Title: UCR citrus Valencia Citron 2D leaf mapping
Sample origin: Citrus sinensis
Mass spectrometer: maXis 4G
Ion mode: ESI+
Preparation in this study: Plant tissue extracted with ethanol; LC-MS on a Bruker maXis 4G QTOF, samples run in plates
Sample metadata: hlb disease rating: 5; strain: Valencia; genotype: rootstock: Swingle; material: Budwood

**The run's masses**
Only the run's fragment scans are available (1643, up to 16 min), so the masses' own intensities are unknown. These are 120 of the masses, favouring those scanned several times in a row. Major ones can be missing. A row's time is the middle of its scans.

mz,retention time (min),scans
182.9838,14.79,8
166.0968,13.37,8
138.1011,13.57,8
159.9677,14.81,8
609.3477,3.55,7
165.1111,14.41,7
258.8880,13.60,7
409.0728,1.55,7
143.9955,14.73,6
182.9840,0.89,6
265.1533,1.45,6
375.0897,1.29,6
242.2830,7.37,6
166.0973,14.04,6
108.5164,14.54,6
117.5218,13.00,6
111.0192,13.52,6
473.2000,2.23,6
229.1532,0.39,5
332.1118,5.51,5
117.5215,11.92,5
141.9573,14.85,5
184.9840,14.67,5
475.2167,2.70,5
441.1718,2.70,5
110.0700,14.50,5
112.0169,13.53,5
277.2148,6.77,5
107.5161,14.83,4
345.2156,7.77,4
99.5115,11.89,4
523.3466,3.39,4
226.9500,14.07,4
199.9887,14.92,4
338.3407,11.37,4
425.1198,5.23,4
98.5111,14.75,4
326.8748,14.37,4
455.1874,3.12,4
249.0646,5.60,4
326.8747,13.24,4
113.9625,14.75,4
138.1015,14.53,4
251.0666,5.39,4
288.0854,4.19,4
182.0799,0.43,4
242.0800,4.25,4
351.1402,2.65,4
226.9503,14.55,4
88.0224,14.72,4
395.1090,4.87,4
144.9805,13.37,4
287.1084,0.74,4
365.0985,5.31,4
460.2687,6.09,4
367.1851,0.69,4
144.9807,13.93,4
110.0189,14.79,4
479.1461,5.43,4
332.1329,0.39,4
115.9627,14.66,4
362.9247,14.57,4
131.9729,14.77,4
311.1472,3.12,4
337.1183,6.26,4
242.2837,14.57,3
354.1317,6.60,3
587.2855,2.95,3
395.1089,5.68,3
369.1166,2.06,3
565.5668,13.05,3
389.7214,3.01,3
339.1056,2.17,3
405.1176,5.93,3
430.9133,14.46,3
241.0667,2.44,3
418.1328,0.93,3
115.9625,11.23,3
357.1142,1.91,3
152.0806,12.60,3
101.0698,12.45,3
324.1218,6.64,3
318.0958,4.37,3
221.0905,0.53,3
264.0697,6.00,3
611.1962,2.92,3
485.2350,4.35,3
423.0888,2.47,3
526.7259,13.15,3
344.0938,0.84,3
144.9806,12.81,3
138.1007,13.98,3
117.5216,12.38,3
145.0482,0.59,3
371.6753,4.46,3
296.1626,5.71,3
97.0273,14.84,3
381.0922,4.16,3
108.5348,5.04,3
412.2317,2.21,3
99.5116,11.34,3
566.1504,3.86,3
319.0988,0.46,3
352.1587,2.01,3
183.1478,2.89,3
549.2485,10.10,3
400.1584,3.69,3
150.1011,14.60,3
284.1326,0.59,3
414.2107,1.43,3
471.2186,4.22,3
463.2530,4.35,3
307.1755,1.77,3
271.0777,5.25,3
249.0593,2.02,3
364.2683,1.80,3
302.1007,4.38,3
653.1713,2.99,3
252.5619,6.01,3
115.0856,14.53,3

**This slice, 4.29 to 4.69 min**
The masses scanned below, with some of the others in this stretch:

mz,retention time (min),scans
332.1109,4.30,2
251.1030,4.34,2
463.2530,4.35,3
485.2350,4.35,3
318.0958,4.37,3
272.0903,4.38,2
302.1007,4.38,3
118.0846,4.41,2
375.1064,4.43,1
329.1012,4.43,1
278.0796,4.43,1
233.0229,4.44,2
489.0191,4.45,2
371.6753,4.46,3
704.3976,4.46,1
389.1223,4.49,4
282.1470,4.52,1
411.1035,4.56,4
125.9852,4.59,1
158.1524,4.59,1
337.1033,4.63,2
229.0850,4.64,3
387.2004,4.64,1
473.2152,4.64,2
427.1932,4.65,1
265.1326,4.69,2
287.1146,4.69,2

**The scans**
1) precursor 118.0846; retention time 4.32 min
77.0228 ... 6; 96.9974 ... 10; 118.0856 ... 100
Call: The ion is C5H12NO2+. This scan alone may not settle the call.

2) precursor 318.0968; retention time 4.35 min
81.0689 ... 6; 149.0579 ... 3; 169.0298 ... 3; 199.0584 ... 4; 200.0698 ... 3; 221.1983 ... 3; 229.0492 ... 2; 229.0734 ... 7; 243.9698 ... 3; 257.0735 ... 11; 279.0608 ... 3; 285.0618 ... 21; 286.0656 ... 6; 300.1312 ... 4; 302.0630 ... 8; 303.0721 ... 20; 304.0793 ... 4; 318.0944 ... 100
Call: Likely formula C16H15NO6 ([M+H]+, ion C16H16NO6+). Confidence 0.83.
Assigned peaks: 81.0689: C6H9+; 149.0579: C9H9O2+; 199.0584: C9H11O5+; 200.0698: C12H10NO2+; 229.0492: C13H9O4+ loss of C3H7NO2; 302.0630: C15H12NO6+ loss of CH4; 304.0793: C15H14NO6+ loss of CH2; 318.0944: C16H16NO6+ (precursor)

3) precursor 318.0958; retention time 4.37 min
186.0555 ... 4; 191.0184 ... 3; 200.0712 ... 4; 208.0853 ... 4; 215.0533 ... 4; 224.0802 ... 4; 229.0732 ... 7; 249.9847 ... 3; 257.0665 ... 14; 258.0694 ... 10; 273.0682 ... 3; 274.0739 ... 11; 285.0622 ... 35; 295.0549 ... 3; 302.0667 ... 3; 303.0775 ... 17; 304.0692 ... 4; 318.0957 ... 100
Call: Likely formula C16H15NO6 ([M+H]+, ion C16H16NO6+). Confidence 0.83.
Chance of each structure for C16H15NO6 [M+H]+: 0.13 COc1ccc2c(=O)c3c(O)cc(OC)c(O)c3n(C)c2c1O; 0.05 buxifoliadine-H, COc1c(O)ccc2c(=O)c3c(O)cc(O)c(OC)c3n(C)c12; 0.05 1,4,5-trihydroxy-2,3-dimethoxy-10-methylacridin-9-one, COc1c(OC)c(O)c2c(c1O)c(=O)c1cccc(O)c1n2C; 0.05 1,5,6-trihydroxy-2,3-dimethoxy-10-methylacridin-9-one, COc1cc2c(c(O)c1OC)c(=O)c1ccc(O)c(O)c1n2C; 0.04 1,3,6-trihydroxy-2,5-dimethoxy-10-methylacridin-9-one, COc1c(O)cc2c(c1O)c(=O)c1ccc(O)c(OC)c1n2C; 0.68 other
Assigned peaks: 186.0555: C11H8NO2+; 200.0712: C12H10NO2+; 215.0533: C9H11O6+; 302.0667: C15H12NO6+ loss of CH4; 318.0957: C16H16NO6+ (precursor)

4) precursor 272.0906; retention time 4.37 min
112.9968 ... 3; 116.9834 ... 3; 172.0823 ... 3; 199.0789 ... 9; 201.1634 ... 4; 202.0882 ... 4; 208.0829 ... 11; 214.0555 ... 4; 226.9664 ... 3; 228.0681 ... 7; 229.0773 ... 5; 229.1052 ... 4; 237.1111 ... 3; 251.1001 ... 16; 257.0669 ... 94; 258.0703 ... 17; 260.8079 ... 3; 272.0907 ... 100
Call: The ion is C15H14NO4+. Confidence 0.90.

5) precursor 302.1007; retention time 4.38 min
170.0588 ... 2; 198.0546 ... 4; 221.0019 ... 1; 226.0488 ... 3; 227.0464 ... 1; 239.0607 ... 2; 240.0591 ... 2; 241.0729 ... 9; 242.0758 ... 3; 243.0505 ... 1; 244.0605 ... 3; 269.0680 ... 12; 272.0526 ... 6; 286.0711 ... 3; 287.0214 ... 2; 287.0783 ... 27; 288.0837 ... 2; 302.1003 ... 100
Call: Likely formula C16H15NO5 ([M+H]+, ion C16H16NO5+). Confidence 0.96. Class: Quinolines and derivatives.
Chance of each structure for C16H15NO5 [M+H]+: 0.15 Citpressine I, COc1cc(O)c2c(=O)c3ccc(O)c(OC)c3n(C)c2c1; 0.05 grandisine I, COc1cc(O)c2c(=O)c3ccc(OC)c(O)c3n(C)c2c1; 0.80 other
Assigned peaks: 170.0588: C11H8NO+; 198.0546: C12H8NO2+; 226.0488: C13H8NO3+ loss of C3H8O2; 244.0605: C13H10NO4+ loss of C3H6O; 272.0526: C14H10NO5+ loss of C2H6; 286.0711: C15H12NO5+ loss of CH4; 302.1003: C16H16NO5+ (precursor)

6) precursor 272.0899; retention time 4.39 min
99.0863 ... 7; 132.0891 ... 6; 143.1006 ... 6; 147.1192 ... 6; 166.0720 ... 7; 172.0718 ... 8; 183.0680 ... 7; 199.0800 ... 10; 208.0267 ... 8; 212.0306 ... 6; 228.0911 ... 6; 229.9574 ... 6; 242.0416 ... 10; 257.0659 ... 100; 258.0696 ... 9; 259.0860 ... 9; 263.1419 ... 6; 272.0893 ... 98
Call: Likely formula C15H13NO4 ([M+H]+, ion C15H14NO4+). Confidence 0.79.
Assigned peaks: 242.0416: C13H8NO4+ loss of C2H6; 272.0893: C15H14NO4+ (precursor)

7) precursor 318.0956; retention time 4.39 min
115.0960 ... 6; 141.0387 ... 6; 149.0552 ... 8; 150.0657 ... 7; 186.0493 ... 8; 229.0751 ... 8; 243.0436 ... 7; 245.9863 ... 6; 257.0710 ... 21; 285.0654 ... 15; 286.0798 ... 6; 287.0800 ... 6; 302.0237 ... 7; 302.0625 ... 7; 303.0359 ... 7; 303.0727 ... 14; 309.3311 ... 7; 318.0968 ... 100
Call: Tentative composition C16H16NO6+.

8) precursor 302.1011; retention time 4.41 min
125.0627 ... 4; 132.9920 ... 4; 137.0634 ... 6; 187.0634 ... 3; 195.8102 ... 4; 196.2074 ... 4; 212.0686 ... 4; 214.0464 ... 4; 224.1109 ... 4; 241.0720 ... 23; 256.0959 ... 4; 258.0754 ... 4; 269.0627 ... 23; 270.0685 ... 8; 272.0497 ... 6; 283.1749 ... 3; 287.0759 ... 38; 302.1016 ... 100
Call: Likely formula C16H15NO5 ([M+H]+, ion C16H16NO5+). Confidence 0.71.
Assigned peaks: 212.0686: C13H10NO2+ loss of C3H6O3; 214.0464: C12H8NO3+ loss of C4H8O2; 256.0959: C15H14NO3+ loss of CH2O2; 258.0754: C14H12NO4+ loss of C2H4O; 302.1016: C16H16NO5+ (precursor)

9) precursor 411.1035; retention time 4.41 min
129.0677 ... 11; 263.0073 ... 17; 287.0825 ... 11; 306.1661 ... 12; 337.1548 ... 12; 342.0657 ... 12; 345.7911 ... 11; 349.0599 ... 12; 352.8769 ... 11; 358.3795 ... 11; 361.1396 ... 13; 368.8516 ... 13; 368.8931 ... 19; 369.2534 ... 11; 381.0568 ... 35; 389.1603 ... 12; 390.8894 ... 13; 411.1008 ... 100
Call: Tentative composition C20H20NaO8+. Some main peaks are unassigned, so the spectrum may be mixed.

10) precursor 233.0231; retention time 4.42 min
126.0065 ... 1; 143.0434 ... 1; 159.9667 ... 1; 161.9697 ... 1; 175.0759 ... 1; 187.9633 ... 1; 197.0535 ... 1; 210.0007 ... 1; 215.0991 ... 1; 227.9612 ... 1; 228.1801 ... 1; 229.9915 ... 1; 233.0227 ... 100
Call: Tentative composition C9H11Cl2N2O+.

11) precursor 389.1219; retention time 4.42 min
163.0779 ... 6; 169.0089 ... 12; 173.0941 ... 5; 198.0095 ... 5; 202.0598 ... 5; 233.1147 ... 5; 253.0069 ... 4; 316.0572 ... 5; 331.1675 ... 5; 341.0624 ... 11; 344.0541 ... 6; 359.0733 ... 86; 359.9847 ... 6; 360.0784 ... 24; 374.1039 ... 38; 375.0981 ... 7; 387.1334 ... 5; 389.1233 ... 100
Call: Likely formula C20H20O8 ([M+H]+, ion C20H21O8+). Confidence 0.90. Class: Flavonoids.
Assigned peaks: 173.0941: C12H13O+; 233.1147: C14H17O3+; 341.0624: C18H13O7+; 359.0733: C18H15O8+ loss of C2H6; 389.1233: C20H21O8+ (precursor)

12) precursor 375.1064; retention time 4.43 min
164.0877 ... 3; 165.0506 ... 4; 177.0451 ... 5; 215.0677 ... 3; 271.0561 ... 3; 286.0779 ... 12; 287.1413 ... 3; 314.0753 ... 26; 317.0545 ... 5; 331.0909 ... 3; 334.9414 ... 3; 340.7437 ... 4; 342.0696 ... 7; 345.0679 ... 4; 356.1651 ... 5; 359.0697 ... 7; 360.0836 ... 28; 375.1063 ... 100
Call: Tentative composition C19H19O8+.

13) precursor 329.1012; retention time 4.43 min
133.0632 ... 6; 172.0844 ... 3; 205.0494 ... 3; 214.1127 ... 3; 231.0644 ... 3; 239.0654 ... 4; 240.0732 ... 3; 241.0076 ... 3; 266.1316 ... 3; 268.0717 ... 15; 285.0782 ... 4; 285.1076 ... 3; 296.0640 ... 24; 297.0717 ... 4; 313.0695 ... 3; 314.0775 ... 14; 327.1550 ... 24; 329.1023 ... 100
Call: Likely formula C18H16O6 ([M+H]+, ion C18H17O6+). Confidence 0.91. Class: Flavonoids.
Assigned peaks: 133.0632: C9H9O+; 205.0494: C11H9O4+; 231.0644: C13H11O4+ loss of C5H6O2; 285.1076: C17H17O4+ loss of CO2; 297.0717: C17H13O5+ loss of CH4O; 313.0695: C17H13O6+ loss of CH4; 329.1023: C18H17O6+ (precursor)

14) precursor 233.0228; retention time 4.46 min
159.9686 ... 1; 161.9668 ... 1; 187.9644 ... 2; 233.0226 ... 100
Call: [M+H]+ of C9H10Cl2N2O; probably Diuron, CN(C)C(=O)Nc1ccc(Cl)c(Cl)c1 or a near isomer. Confidence 0.81.
Chance of each structure for C9H10Cl2N2O [M+H]+: 0.30 Diuron, CN(C)C(=O)Nc1ccc(Cl)c(Cl)c1; 0.70 other
Assigned peaks: 159.9686: C6H4Cl2N+ loss of C3H7NO; 187.9644: C7H4Cl2NO+ loss of C2H7N; 233.0226: C9H11Cl2N2O+ (precursor)

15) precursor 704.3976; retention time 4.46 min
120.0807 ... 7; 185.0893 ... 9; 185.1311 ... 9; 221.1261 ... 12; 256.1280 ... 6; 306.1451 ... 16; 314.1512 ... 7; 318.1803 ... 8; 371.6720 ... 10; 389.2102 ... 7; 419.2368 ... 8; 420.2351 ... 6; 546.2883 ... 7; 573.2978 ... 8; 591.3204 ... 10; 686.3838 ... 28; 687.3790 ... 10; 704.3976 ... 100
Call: Likely formula C34H53N7O9 ([M+H]+, ion C34H54N7O9+). This scan alone may not settle the call. Confidence 0.82.
Assigned peaks: 120.0807: C8H10N+; 185.1311: C14H17+; 221.1261: C12H17N2O2+; 686.3838: C34H52N7O8+ loss of H2O; 704.3976: C34H54N7O9+ (precursor)

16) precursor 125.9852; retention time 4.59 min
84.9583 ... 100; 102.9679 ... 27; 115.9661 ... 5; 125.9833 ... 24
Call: Likely calcium adduct ion: CaC3H4NO2+. Confidence 0.74.

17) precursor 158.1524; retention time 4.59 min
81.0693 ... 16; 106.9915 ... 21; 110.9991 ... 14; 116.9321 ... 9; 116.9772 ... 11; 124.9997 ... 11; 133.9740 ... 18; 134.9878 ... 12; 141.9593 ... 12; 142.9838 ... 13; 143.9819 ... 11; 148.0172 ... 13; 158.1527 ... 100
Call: Tentative composition C9H20NO+. This scan alone may not settle the call.

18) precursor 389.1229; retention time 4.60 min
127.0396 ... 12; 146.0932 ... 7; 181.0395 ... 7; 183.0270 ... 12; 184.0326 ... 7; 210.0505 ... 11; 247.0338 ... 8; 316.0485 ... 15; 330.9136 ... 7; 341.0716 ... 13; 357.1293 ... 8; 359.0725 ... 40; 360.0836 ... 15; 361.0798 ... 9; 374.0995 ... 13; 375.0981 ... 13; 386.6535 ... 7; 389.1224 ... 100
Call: The ion is C20H21O8+. This scan alone may not settle the call.

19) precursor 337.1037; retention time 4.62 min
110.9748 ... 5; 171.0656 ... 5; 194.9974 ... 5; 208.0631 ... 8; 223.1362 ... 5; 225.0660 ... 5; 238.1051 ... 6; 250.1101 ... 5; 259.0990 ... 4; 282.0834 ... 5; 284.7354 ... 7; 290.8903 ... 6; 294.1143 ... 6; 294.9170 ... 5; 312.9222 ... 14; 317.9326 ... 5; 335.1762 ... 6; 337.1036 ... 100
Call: Tentative composition C18H18NaO5+. This ion alone may not settle the call.

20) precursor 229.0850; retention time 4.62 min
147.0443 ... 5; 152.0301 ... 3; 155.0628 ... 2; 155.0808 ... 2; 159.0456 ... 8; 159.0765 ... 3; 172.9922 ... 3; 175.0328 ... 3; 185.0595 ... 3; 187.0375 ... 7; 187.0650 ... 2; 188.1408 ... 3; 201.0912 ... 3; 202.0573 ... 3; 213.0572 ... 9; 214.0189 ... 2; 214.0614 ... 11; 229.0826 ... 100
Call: Tentative composition C14H13O3+.

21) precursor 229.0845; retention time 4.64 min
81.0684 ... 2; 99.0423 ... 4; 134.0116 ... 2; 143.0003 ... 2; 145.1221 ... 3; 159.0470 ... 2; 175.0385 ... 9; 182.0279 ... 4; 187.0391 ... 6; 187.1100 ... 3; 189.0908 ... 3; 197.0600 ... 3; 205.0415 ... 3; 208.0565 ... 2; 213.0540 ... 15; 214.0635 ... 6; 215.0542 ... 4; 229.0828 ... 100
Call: Tentative composition C14H13O3+. Confidence 0.86.
Assigned peaks: 81.0684: C6H9+; 99.0423: C5H7O2+; 175.0385: C10H7O3+ loss of C4H6; 187.0391: C11H7O3+ loss of C3H6; 197.0600: C13H9O2+ loss of CH4O; 213.0540: C13H9O3+ loss of CH4; 229.0828: C14H13O3+ (precursor)

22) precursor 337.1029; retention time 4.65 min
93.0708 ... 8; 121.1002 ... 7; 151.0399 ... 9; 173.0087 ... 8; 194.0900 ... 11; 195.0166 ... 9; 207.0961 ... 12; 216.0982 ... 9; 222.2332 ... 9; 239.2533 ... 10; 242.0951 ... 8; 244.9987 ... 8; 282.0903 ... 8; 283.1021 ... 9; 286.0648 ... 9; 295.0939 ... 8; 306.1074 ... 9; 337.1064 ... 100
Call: The ion is C18H18NaO5+. This ion alone may not settle the call.

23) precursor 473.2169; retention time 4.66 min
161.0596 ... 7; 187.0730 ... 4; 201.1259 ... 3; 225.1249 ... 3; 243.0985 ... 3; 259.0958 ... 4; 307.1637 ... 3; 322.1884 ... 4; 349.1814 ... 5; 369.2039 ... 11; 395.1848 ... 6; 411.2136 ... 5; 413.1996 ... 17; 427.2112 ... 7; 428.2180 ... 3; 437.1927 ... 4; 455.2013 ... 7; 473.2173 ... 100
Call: Tentative composition C26H33O8+. This scan alone may not settle the call. Confidence 0.80.
Chance of each structure for C26H32O8 [M+H]+: 0.11 CC1(C)OC2CC(=O)OCC23C1CC(O)C1(C)C3CCC2(C)C(c3ccoc3)OC(=O)C3OC321; 0.05 berkeleyacetal A, COC(=O)C12C(=O)C(C)OC3OC(=O)C(C)(CC4C(C)=C5CC(=O)OC(C)(C)C5=CCC41C)C32; 0.84 other
Assigned peaks: 161.0596: C10H9O2+; 187.0730: C12H11O2+; 201.1259: C14H17O+; 225.1249: C16H17O+; 243.0985: C15H15O3+; 259.0958: C15H15O4+; 307.1637: C21H23O2+; 369.2039: C23H29O4+; 395.1848: C24H27O5+ loss of C2H6O3; 411.2136: C25H31O5+ loss of CH2O3; 427.2112: C25H31O6+ loss of CH2O2; 437.1927: C26H29O6+ loss of 2 H2O; 455.2013: C26H31O7+ loss of H2O; 473.2173: C26H33O8+ (precursor)

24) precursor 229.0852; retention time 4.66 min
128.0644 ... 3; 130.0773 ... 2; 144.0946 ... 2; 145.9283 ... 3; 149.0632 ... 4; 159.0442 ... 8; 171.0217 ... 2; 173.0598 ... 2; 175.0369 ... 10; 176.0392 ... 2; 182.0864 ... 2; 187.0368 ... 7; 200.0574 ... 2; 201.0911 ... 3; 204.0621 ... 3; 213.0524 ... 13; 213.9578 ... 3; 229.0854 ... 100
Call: Likely formula C14H12O3 ([M+H]+, ion C14H13O3+). Confidence 0.75.
Chance of each structure: 0.07 Marmesin, CC(C)(O)C1Cc2cc3ccc(=O)oc3cc2O1 as [M+H-H2O]+; 0.04 O=c1c2c(oc3ccccc13)OC1CCCC21 as [M+H]+; 0.89 other
Assigned peaks: 159.0442: C10H7O2+ loss of C4H6O; 173.0598: C11H9O2+ loss of C3H4O; 175.0369: C10H7O3+ loss of C4H6; 187.0368: C11H7O3+ loss of C3H6; 201.0911: C13H13O2+ loss of CO; 213.0524: C13H9O3+ loss of CH4; 229.0854: C14H13O3+ (precursor)

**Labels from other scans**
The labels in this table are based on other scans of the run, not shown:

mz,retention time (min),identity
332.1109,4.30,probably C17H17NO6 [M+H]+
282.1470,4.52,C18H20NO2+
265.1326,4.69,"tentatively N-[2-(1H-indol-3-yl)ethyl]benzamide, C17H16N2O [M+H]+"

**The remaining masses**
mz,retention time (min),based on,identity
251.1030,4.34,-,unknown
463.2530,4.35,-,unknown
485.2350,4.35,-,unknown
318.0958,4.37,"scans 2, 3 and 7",probably C16H15NO6 [M+H]+
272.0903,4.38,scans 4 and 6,probably C15H13NO4 [M+H]+
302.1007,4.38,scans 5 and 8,probably C16H15NO5 [M+H]+
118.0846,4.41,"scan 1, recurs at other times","probably C5H12NO2+ (perhaps background, or a peak's tail)"
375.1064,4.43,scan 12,tentatively C19H19O8+
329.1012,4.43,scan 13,probably C18H16O6 [M+H]+
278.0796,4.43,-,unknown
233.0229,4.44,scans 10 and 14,"likely Diuron or an isomer, C9H10Cl2N2O [M+H]+"
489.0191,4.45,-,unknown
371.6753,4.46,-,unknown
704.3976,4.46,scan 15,probably C34H53N7O9 [M+H]+
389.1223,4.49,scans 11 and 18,probably C20H20O8 [M+H]+
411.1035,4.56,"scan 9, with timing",probably [M+Na]+ of the molecule that gives 389.1223 (C20H20O8)
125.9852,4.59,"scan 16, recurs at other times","probably a calcium adduct ion (perhaps background, or a peak's tail)"
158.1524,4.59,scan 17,tentatively C9H20NO+
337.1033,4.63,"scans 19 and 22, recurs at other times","tentatively C18H18NaO5+ (perhaps background, or a peak's tail)"
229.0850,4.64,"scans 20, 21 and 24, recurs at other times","probably C14H12O3 [M+H]+ (perhaps background, or a peak's tail)"
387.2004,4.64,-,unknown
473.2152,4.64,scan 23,tentatively C26H33O8+
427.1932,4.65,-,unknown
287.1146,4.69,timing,probably [M+Na]+ of the molecule that gives 265.1326 (tentatively N-[2-(1H-indol-3-yl)ethyl]benzamide)

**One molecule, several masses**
- At 4.49 min, 2 masses probably come from one molecule, C20H20O8: 389.1223 [M+H]+ and 411.1035 [M+Na]+.
- At 4.69 min, 2 masses probably come from one molecule, tentatively N-[2-(1H-indol-3-yl)ethyl]benzamide (C17H16N2O): 265.1326 [M+H]+ and 287.1146 [M+Na]+.